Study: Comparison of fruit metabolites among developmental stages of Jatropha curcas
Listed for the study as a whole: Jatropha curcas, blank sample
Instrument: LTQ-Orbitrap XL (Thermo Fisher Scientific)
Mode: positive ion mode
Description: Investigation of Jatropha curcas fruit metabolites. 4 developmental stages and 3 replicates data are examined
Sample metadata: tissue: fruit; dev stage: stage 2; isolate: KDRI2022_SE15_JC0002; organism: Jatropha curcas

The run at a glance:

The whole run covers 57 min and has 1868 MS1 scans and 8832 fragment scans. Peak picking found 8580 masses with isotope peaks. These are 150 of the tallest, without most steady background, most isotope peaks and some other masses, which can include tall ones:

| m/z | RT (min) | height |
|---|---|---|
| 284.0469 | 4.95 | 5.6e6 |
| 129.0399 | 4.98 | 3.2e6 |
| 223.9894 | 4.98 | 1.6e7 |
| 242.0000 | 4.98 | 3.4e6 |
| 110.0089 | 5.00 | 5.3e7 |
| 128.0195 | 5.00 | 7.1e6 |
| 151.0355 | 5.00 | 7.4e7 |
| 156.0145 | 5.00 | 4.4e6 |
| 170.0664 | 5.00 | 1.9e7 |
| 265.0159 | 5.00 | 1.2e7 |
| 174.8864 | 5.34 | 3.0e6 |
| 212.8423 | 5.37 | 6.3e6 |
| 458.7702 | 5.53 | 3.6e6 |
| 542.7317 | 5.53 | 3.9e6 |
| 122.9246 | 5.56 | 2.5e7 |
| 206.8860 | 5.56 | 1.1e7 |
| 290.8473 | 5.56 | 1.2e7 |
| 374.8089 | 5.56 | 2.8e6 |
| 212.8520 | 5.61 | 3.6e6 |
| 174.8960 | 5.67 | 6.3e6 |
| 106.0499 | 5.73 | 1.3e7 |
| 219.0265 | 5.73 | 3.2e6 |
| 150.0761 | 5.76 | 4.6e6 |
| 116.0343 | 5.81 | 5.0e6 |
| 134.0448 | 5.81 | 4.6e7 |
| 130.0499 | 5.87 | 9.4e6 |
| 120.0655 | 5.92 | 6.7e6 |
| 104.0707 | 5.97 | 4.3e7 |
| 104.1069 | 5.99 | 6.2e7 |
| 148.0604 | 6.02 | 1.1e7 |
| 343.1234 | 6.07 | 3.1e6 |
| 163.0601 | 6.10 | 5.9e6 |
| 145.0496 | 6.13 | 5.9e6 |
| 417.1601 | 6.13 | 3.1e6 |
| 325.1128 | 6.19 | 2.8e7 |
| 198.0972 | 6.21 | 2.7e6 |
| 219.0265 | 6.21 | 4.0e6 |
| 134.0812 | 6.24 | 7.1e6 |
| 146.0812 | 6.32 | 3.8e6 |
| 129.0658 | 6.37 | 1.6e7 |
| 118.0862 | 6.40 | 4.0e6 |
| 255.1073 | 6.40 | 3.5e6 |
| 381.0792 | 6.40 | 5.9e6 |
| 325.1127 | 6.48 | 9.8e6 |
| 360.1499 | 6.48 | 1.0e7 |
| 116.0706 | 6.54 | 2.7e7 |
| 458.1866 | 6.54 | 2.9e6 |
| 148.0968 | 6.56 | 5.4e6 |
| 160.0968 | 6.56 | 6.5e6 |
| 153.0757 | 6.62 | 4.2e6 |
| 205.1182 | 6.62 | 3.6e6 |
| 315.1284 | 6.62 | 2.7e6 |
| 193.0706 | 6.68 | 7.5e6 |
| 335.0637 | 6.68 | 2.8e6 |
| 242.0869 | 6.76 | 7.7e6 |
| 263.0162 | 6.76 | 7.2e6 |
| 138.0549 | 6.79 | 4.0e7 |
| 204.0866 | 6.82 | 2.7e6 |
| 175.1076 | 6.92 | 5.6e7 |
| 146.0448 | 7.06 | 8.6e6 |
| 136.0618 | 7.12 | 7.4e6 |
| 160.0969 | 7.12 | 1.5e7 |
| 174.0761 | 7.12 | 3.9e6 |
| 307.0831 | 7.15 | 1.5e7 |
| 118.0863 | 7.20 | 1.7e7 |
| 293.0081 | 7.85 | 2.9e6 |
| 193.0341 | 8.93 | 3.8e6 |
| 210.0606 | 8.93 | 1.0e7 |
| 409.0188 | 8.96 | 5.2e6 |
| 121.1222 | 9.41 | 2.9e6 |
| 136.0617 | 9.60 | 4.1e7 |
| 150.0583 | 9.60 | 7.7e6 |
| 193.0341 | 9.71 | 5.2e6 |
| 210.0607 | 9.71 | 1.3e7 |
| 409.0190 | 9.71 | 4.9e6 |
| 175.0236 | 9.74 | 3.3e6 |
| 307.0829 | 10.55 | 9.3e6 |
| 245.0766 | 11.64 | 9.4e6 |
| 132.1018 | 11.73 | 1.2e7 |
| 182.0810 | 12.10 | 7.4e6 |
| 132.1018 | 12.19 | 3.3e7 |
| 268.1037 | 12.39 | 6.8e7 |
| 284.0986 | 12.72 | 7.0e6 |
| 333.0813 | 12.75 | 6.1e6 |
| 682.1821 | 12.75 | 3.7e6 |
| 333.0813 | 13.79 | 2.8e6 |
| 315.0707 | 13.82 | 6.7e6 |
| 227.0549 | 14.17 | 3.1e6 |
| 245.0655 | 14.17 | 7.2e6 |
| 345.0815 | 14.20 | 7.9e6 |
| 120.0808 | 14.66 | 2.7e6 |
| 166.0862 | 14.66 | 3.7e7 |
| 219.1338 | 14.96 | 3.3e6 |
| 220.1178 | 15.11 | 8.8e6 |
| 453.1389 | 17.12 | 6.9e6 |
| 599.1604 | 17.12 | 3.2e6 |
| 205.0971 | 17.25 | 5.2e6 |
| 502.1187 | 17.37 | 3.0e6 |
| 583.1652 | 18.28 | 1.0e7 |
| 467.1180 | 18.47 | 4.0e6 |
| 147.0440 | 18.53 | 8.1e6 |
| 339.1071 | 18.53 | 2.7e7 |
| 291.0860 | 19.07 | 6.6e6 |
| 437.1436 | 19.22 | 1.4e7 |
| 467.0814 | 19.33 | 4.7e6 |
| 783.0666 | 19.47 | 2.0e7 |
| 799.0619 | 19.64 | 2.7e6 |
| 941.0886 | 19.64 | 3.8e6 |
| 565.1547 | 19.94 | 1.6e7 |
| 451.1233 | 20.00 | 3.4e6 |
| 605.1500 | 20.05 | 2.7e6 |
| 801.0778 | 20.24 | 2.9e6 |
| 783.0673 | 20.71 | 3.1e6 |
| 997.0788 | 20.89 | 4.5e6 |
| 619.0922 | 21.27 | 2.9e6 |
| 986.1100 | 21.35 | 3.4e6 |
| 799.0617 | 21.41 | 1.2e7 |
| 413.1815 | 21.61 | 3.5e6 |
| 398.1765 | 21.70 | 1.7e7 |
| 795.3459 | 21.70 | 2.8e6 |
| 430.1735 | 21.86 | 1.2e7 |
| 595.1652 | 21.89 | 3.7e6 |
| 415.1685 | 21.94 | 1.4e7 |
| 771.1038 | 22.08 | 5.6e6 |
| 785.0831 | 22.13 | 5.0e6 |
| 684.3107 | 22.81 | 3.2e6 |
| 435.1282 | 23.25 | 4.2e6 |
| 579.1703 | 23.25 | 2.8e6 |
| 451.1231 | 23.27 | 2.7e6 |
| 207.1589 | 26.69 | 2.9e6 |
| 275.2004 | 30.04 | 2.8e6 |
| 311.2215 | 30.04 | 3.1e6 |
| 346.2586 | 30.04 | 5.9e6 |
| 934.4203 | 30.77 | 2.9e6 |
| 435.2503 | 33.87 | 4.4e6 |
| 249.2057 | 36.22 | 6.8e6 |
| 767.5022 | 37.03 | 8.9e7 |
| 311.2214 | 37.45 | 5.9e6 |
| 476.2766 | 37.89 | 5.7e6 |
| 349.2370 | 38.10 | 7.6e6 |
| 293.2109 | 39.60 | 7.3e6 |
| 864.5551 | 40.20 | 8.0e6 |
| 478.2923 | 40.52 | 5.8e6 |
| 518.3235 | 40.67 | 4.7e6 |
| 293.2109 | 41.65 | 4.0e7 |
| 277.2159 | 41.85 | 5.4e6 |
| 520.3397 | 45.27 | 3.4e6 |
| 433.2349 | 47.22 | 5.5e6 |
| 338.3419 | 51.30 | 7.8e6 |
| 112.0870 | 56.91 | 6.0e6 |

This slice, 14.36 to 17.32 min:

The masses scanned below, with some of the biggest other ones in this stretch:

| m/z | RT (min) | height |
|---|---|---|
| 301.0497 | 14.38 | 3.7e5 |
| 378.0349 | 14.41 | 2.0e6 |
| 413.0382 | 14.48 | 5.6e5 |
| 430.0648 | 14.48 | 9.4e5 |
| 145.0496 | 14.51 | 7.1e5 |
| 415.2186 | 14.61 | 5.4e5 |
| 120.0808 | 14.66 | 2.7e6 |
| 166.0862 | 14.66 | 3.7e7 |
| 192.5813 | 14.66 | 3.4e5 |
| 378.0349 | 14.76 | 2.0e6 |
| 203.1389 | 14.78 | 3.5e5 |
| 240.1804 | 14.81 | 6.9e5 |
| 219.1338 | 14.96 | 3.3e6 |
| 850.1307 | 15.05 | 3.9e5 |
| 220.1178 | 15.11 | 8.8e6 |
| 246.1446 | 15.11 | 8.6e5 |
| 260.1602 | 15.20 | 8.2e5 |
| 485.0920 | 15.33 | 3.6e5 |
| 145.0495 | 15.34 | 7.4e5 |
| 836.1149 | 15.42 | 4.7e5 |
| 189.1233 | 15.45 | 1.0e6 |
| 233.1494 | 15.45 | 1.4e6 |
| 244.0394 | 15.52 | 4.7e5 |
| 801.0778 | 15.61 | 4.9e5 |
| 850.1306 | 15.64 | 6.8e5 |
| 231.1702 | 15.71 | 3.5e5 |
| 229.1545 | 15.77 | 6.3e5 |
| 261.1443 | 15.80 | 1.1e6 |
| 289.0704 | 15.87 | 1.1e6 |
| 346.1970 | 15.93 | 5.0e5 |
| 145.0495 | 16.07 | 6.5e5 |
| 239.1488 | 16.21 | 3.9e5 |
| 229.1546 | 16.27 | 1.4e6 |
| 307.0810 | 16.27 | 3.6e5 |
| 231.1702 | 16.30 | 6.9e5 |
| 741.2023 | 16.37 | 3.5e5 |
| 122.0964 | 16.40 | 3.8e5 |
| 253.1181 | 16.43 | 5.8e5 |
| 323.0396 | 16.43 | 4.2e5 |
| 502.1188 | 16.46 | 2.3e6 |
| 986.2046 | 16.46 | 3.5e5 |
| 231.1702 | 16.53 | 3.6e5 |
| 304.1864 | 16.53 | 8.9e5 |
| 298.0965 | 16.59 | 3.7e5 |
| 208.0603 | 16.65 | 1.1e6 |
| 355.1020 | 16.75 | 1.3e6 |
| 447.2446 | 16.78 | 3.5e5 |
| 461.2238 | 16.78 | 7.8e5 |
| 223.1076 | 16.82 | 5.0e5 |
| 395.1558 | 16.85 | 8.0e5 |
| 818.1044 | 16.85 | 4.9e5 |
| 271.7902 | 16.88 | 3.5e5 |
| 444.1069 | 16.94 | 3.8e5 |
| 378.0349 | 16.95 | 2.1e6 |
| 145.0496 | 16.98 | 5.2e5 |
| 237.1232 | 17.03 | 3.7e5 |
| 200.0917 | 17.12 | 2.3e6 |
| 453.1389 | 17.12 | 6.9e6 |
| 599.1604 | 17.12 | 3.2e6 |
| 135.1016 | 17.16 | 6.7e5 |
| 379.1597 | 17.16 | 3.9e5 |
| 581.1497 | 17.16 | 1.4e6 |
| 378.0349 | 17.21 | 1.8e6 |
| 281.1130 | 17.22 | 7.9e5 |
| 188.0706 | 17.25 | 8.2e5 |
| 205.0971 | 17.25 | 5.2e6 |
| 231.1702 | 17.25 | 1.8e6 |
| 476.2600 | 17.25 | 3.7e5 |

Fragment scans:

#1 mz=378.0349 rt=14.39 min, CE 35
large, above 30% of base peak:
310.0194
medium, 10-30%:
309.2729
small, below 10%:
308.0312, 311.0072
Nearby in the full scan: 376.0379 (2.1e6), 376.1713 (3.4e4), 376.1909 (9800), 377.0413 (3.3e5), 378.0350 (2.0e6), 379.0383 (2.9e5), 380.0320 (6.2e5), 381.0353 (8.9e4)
Reads as inorganic or metal-containing ion. This scan alone may not settle the call. (p = 0.78)

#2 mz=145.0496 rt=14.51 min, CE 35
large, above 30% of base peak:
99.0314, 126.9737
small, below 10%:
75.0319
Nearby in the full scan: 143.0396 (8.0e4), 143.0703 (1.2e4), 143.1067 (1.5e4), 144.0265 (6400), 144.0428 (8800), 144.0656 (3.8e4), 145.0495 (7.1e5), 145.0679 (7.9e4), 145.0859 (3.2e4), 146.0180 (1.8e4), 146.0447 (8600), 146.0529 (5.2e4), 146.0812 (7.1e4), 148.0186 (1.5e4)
Best ion formula, uncertain: C6H9O4+. This scan alone may not settle the call. Much of the strong signal is not assigned to this ion.

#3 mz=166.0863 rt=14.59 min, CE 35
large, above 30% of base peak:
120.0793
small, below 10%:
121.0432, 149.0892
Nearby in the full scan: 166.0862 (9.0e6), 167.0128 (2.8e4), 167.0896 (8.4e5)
Best ion formula, uncertain: C9H12NO2+. (p = 0.89).
Fragment ions:
  120.0793 = C8H10N+ (loss of CH2O2)

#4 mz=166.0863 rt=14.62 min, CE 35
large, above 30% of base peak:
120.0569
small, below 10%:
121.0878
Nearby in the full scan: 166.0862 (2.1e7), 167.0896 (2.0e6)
Composition C9H12NO2+; not identified further. This scan alone may not settle the call. (p = 0.94).
Candidates for C9H11NO2 [M+H]+, with the chance of each:
  0.15 1-(4-methoxyphenyl)-N-methylmethanimine oxide, COc1ccc(C=[N+](C)[O-])cc1
  0.04 1-methoxy-2-methyl-4-(nitrosomethyl)benzene, COc1ccc(CN=O)cc1C
  0.04 2-ethyl-4-(nitrosomethyl)phenol, CCc1cc(CN=O)ccc1O
  0.77 something else

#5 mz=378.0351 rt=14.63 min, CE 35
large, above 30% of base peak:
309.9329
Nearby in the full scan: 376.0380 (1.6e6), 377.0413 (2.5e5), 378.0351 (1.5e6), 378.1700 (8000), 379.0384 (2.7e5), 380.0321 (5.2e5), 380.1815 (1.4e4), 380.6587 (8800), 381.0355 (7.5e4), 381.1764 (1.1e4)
Reads as inorganic or metal-containing ion. This scan alone may not settle the call. (p = 0.78)

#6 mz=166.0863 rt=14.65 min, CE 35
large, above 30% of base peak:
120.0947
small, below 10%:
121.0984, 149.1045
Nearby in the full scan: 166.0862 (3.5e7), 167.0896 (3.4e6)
Best ion formula, uncertain: C9H12NO2+.

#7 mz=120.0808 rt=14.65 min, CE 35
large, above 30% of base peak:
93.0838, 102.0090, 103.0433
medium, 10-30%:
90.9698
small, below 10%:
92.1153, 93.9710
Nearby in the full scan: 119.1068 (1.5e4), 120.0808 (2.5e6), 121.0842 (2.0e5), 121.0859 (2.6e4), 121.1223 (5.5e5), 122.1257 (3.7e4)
Appears at about the same time as scan 3, whose fragments include this mass, so it may be a piece formed before the scan. From this scan alone: Best ion formula, uncertain: C8H10N+. May be an in-source fragment. Much of the strong signal is not assigned to this ion.

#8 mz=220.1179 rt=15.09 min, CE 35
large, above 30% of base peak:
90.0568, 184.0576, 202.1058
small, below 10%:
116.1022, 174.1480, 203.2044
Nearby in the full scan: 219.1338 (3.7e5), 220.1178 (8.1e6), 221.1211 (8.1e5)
Composition C9H18NO5+; not identified further. This scan alone may not settle the call. (p = 0.91).
Candidates for C9H17NO5 [M+H]+, with the chance of each:
  0.36 pantothenic acid, CC(C)(CO)C(O)C(=O)NCCC(=O)O
  0.07 Hyacinthacine c4, CC1C(O)C(O)C2C(O)C(O)C(CO)N12
  0.57 something else
Fragment ions:
  202.1058 = C9H16NO4+ (loss of H2O)

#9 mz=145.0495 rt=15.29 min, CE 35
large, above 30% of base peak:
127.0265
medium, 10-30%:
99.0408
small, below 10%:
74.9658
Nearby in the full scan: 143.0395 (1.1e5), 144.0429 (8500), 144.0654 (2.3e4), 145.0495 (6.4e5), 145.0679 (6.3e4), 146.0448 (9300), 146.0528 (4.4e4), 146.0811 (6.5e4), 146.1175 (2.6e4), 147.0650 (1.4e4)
Best ion formula, uncertain: C6H9O4+. Much of the strong signal is not assigned to this ion.

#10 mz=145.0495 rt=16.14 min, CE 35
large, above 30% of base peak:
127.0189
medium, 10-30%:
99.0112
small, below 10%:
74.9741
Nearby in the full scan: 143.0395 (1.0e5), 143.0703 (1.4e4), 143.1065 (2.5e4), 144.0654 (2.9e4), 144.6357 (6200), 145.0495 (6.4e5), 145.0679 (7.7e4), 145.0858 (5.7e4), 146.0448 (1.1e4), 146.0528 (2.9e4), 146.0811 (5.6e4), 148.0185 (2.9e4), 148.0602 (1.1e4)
Best ion formula, uncertain: C6H9O4+. This scan alone may not settle the call. Much of the strong signal is not assigned to this ion.

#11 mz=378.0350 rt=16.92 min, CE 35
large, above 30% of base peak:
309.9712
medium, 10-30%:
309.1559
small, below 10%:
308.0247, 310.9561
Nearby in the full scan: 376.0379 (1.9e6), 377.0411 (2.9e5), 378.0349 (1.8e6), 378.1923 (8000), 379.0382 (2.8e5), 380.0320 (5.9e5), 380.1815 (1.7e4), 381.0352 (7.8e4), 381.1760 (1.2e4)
Reads as inorganic or metal-containing ion. This scan alone may not settle the call. (p = 0.78)

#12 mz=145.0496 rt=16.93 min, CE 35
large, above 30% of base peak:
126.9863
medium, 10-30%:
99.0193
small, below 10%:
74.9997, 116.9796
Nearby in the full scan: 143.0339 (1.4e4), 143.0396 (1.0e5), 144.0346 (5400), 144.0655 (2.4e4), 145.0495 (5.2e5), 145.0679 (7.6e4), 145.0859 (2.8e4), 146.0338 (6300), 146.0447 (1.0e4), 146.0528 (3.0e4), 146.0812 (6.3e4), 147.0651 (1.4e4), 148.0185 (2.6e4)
Best ion formula, uncertain: C6H9O4+. This scan alone may not settle the call. Much of the strong signal is not assigned to this ion.

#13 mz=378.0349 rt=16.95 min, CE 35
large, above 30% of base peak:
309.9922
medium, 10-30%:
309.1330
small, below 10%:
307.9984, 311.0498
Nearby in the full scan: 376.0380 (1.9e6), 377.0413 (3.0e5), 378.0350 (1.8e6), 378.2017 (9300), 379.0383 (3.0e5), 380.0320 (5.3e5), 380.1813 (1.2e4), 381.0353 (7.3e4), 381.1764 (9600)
Reads as inorganic or metal-containing ion. This scan alone may not settle the call. (p = 0.78)

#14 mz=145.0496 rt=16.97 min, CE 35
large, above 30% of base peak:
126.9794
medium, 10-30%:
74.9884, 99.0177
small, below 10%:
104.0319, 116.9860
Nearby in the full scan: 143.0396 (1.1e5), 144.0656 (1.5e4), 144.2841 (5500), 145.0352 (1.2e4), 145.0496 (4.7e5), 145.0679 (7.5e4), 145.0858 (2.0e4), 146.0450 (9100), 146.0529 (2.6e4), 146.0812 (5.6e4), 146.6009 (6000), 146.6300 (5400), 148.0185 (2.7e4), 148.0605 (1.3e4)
Best ion formula, uncertain: C6H9O4+. This scan alone may not settle the call. Much of the strong signal is not assigned to this ion.

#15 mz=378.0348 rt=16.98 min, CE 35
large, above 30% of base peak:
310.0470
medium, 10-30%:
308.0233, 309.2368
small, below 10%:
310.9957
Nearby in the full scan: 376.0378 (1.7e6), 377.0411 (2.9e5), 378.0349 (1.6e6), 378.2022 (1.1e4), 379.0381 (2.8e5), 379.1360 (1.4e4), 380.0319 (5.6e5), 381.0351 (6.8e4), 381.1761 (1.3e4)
Reads as inorganic or metal-containing ion. This scan alone may not settle the call. (p = 0.78)

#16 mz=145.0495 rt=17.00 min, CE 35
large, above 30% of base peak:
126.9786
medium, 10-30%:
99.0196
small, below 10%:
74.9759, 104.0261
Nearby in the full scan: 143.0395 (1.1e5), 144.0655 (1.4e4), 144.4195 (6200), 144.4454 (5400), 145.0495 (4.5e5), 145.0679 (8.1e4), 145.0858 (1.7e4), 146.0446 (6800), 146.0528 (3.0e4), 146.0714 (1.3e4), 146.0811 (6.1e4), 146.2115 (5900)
Best ion formula, uncertain: C6H9O4+. This scan alone may not settle the call. Much of the strong signal is not assigned to this ion.

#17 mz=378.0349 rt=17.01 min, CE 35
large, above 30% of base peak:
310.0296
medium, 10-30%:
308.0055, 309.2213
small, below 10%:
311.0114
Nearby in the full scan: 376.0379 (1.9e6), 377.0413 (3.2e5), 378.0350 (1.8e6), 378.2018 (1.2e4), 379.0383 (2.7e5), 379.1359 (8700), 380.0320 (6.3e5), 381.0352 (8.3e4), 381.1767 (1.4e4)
Reads as inorganic or metal-containing ion. This scan alone may not settle the call. (p = 0.78)

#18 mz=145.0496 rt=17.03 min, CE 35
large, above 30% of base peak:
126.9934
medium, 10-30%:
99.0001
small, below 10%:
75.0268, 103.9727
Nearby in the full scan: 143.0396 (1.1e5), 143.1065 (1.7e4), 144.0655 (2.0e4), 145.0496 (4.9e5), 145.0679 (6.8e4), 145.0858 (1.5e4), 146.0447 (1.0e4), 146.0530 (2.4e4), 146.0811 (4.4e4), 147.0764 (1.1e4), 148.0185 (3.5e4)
Best ion formula, uncertain: C6H9O4+. This scan alone may not settle the call. Much of the strong signal is not assigned to this ion.

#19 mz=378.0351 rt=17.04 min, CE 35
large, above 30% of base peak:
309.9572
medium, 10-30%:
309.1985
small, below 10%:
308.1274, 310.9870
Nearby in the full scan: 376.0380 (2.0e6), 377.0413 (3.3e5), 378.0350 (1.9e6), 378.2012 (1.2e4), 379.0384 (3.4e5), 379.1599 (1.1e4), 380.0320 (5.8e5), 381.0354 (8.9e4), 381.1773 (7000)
Reads as inorganic or metal-containing ion. This scan alone may not settle the call. (p = 0.78)

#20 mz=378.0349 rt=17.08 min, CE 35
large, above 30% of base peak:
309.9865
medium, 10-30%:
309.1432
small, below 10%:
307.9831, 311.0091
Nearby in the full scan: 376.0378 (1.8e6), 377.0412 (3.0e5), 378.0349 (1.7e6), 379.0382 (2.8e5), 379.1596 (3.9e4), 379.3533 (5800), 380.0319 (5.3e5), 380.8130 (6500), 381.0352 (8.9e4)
Reads as inorganic or metal-containing ion. This scan alone may not settle the call. (p = 0.78)

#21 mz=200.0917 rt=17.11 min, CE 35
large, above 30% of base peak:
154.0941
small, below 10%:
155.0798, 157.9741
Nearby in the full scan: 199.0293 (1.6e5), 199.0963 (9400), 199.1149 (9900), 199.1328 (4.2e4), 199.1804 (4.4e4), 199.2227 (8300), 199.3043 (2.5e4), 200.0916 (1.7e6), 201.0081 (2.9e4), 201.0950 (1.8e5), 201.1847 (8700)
Composition C9H14NO4+; not identified further. This scan alone may not settle the call. Much of the strong signal is not assigned to this ion.

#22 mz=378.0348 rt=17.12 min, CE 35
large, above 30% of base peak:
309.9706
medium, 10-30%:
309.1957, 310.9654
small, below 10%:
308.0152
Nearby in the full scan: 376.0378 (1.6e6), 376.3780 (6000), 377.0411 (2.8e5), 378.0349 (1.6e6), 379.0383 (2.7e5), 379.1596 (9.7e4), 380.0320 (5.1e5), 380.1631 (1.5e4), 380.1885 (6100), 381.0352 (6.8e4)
Reads as inorganic or metal-containing ion. (p = 0.80)

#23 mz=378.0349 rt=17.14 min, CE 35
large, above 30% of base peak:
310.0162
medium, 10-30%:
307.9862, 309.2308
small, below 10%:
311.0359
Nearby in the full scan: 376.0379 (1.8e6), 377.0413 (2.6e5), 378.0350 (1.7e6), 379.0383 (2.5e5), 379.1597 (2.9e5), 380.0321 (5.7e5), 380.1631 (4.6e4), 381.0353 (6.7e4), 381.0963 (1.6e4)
Reads as inorganic or metal-containing ion. This scan alone may not settle the call. (p = 0.78)

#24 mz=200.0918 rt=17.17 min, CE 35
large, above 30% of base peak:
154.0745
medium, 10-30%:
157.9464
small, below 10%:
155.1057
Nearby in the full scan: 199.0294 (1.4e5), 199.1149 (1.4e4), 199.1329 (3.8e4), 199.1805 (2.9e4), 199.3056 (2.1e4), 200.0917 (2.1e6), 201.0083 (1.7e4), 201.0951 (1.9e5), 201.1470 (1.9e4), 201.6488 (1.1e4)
Best ion formula, uncertain: C9H14NO4+. This scan alone may not settle the call. Much of the strong signal is not assigned to this ion.

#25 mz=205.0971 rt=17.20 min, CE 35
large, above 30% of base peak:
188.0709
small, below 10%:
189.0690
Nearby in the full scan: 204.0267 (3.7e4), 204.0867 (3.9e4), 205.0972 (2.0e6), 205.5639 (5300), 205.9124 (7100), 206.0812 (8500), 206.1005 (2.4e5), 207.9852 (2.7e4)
Ion C11H13N2O2+, likely [M+H]+ of C11H12N2O2; structure open. (p = 0.99).
Candidates for C11H12N2O2 [M+H]+, with the chance of each:
  0.41 Tryptophan, NC(Cc1c[nH]c2ccccc12)C(=O)O
  0.20 2-(1H-indol-3-ylmethylamino)acetic acid, O=C(O)CNCc1c[nH]c2ccccc12
  0.39 something else
Fragment ions:
  188.0709 = C11H10NO2+ (loss of NH3)

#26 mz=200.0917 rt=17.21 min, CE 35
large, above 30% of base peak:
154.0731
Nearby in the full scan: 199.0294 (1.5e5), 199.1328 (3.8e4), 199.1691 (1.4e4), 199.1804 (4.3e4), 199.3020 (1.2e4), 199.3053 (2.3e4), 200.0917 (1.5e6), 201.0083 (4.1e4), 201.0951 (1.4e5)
Best ion formula, uncertain: C9H14NO4+. This scan alone may not settle the call. Much of the strong signal is not assigned to this ion.

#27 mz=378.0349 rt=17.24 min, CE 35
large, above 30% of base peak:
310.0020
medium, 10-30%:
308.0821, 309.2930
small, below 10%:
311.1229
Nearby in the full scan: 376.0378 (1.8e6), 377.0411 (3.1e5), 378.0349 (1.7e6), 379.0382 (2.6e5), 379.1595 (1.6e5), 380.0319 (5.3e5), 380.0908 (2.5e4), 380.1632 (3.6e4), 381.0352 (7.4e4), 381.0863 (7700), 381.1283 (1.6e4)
Reads as inorganic or metal-containing ion. This scan alone may not settle the call. (p = 0.78)

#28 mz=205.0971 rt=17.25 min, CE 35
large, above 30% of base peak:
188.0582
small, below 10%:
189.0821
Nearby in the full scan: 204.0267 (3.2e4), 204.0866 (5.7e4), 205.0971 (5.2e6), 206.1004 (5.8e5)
Composition C11H13N2O2+; not identified further. This scan alone may not settle the call.

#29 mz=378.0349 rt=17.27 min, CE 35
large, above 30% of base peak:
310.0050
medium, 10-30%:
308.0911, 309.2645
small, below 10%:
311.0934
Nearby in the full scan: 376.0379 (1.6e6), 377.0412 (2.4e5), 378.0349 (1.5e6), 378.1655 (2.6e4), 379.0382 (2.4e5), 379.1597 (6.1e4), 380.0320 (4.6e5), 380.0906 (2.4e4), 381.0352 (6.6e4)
Reads as inorganic or metal-containing ion. This scan alone may not settle the call. (p = 0.78)

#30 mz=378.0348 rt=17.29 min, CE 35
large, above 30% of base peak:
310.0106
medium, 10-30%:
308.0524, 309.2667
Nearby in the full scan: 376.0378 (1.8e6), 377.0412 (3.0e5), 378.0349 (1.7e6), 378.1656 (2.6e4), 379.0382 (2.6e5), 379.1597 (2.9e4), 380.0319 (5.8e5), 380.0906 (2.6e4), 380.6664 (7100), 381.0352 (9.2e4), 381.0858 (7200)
Reads as inorganic or metal-containing ion. This scan alone may not settle the call. (p = 0.78)

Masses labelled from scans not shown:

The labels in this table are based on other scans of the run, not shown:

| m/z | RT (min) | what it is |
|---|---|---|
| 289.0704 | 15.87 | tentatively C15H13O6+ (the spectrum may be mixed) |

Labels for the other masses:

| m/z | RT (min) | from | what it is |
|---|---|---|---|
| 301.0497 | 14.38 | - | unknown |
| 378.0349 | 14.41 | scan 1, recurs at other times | probably an inorganic or metal-containing ion (perhaps background, or a peak's tail) |
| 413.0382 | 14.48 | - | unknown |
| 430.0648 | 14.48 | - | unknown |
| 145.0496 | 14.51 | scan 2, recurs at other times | tentatively C6H9O4+ (the spectrum may be mixed) (perhaps background, or a peak's tail) |
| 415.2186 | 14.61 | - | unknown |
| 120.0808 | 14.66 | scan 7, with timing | C8H10N+, probably an in-source fragment of the molecule that gives 166.0862 (tentatively C9H12NO2+) |
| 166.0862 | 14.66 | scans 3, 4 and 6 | tentatively C9H12NO2+ |
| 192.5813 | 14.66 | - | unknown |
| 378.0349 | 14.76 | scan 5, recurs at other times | probably an inorganic or metal-containing ion (perhaps background, or a peak's tail) |
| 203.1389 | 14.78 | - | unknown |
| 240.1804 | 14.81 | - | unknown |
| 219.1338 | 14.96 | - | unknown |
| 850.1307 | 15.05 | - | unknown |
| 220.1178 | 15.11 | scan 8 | probably C9H18NO5+ |
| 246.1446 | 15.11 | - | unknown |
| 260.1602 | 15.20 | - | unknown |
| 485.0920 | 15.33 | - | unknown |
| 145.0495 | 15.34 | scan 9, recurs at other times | tentatively C6H9O4+ (the spectrum may be mixed) (perhaps background, or a peak's tail) |
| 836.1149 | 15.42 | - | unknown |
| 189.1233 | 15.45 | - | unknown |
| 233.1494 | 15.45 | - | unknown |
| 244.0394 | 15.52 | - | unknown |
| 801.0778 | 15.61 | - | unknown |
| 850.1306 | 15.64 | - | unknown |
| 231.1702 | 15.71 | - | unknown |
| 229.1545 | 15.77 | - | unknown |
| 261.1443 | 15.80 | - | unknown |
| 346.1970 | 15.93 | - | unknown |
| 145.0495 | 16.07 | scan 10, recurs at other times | tentatively C6H9O4+ (the spectrum may be mixed) (perhaps background, or a peak's tail) |
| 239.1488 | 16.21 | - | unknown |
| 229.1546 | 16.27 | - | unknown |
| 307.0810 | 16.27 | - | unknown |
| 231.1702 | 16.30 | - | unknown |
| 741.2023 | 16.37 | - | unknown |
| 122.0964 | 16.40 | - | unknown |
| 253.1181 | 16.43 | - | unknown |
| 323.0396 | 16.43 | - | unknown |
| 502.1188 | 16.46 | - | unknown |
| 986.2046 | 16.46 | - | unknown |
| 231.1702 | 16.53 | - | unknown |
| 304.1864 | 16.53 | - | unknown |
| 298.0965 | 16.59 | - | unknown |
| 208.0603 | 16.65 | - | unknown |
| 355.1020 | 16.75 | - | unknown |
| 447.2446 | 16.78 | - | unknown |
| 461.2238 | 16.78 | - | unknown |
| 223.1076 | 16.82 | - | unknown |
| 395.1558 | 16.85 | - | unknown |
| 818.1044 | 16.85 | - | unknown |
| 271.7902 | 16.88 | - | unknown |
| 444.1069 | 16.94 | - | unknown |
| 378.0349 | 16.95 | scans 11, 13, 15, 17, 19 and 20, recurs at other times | probably an inorganic or metal-containing ion (perhaps background, or a peak's tail) |
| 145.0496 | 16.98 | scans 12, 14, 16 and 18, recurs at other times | tentatively C6H9O4+ (the spectrum may be mixed) (perhaps background, or a peak's tail) |
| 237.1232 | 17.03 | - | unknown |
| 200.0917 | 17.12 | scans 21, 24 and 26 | probably C9H14NO4+ (the spectrum may be mixed) |
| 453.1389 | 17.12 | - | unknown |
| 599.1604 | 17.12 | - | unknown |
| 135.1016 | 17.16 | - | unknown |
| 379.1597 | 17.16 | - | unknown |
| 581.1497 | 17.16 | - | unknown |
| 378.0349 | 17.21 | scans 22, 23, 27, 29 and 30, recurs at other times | probably an inorganic or metal-containing ion (perhaps background, or a peak's tail) |
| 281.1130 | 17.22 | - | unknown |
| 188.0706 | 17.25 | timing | probably [M+H-NH3]+ of the molecule that gives 205.0971 (C11H12N2O2) |
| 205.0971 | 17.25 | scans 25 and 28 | probably C11H12N2O2 [M+H]+ |
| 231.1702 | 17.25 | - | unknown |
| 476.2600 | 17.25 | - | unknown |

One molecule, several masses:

- At 17.25 min, 2 masses probably come from one molecule, C11H12N2O2: 205.0971 [M+H]+ and 188.0706 [M+H-NH3]+.